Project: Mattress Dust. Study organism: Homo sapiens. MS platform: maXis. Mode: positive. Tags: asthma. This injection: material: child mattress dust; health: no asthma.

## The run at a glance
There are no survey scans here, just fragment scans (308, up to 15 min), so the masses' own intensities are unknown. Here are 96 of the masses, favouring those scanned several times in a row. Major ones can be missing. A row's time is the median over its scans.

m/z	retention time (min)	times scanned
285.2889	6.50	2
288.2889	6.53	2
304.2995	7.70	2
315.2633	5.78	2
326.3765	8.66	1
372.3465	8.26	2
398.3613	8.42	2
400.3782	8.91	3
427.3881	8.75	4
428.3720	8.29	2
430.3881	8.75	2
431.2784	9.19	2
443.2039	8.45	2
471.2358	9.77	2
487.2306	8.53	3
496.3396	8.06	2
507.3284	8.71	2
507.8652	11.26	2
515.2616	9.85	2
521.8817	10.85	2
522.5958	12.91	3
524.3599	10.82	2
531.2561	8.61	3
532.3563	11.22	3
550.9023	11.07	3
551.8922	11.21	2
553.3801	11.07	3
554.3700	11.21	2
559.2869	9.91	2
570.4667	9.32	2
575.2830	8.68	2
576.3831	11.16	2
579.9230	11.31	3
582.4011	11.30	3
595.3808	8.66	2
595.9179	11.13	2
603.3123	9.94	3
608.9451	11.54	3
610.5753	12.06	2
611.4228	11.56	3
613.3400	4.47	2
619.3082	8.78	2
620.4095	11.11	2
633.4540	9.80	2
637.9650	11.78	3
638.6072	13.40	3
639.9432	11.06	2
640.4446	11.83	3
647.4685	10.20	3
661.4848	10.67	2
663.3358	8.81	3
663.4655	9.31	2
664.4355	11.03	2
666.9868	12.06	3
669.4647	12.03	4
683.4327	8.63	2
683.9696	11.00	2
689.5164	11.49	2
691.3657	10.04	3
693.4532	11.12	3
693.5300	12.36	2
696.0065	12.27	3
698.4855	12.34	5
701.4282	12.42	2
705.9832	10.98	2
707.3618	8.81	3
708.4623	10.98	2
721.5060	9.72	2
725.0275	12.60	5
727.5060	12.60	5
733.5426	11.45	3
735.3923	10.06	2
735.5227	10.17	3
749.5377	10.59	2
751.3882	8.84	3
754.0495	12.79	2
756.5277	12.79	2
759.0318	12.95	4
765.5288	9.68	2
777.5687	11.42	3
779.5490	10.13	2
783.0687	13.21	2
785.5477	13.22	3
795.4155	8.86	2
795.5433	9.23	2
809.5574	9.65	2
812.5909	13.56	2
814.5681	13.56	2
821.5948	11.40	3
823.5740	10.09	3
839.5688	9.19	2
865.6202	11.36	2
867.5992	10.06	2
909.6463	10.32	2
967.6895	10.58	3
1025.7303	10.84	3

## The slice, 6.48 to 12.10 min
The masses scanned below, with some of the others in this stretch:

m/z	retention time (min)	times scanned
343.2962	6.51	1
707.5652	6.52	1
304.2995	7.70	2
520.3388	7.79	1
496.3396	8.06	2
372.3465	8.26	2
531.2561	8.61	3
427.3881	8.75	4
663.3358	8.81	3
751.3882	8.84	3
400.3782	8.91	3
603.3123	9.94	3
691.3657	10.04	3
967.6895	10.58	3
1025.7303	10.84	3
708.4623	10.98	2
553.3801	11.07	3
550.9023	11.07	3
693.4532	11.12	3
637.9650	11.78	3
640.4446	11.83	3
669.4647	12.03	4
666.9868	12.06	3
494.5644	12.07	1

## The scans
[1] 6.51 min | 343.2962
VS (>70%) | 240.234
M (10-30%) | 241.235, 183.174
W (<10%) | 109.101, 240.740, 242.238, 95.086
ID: The ion is C19H39N2O3+.
Peak formulas, by exact mass: 183.174 C12H23O+; 240.234 C15H30NO+

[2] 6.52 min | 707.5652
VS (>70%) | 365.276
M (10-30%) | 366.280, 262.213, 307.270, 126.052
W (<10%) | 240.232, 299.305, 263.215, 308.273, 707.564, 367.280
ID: The ion is C38H76N4NaO6+.
Peak formulas, by exact mass: 240.232 C15H30NO+; 299.305 C18H39N2O+; 707.564 C38H76N4NaO6+ precursor

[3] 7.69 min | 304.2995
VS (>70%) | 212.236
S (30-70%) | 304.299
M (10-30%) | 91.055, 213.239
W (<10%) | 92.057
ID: [M]+ of C21H38N: Benzododecinium, CCCCCCCCCCCC[N+](C)(C)Cc1ccccc1, or an isomer much like it. Class: Benzene and substituted derivatives.
Peak formulas, by exact mass: 91.055 C7H7+; 212.236 C14H30N+ (C7H8 lost); 304.299 C21H38N+ precursor

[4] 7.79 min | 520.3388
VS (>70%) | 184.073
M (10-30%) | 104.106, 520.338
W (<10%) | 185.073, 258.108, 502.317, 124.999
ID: LPC 18:2, C26H50NO7P, [M+H]+; lysophosphatidylcholine by its class-specific fragments.
Peak formulas, by exact mass: 104.106 C5H14NO+; 124.999 C2H6O4P+; 184.073 C5H15NO4P+; 258.108 C8H21NO6P+; 520.338 C26H51NO7P+ precursor

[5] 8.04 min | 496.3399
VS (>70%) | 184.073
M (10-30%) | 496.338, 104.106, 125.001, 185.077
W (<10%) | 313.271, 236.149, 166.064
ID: LPC 16:0, C24H50NO7P, [M+H]+; lysophosphatidylcholine by its class-specific fragments.
Peak formulas, by exact mass: 104.106 C5H14NO+; 125.001 C2H6O4P+; 184.073 C5H15NO4P+; 313.271 C19H37O3+; 496.338 C24H51NO7P+ precursor

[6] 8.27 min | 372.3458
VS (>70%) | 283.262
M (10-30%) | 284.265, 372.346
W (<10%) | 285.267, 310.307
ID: The ion is C22H46NO3+.
Peak formulas, by exact mass: 283.262 C18H35O2+ (C4H11NO lost); 372.346 C22H46NO3+ precursor

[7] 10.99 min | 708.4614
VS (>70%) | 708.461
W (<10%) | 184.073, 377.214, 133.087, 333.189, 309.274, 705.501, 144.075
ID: The ion is best explained as C39H67NO8P+.
Peak formulas, by exact mass: 184.073 C5H15NO4P+; 708.461 C39H67NO8P+ precursor

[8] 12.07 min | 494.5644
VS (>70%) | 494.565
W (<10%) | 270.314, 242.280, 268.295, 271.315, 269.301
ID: The ion is C34H72N+.
Peak formulas, by exact mass: 270.314 C18H40N+; 494.565 C34H72N+ precursor

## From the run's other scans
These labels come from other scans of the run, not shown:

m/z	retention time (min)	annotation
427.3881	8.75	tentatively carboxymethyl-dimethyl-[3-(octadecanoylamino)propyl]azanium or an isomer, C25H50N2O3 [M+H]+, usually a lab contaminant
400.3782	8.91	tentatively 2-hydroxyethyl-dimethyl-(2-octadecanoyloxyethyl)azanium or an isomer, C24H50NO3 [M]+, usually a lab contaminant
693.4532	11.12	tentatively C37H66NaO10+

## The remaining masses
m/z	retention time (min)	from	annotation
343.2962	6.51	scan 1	C19H39N2O3+
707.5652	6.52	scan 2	C38H76N4NaO6+
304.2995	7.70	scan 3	Benzododecinium or an isomer, C21H38N [M]+, usually a lab contaminant
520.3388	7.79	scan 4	LPC 18:2, C26H50NO7P [M+H]+
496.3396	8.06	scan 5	LPC 16:0, C24H50NO7P [M+H]+
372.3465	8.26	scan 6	C22H46NO3+
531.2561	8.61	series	probably a PEG-type polymer or detergent, in a series with steps of C2H4O
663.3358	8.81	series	probably a PEG-type polymer or detergent, in a series with steps of C2H4O
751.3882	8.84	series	probably a PEG-type polymer or detergent, in a series with steps of C2H4O
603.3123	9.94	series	probably a PEG-type polymer or detergent, in a series with steps of C2H4O
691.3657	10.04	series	probably a PEG-type polymer or detergent, in a series with steps of C2H4O
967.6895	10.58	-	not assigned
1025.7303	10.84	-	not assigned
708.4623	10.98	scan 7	C39H67NO8P+, in a PEG-type series, so probably a contaminant
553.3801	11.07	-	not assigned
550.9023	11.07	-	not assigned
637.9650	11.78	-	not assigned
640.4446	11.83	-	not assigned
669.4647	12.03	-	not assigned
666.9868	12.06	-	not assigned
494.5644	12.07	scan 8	C34H72N+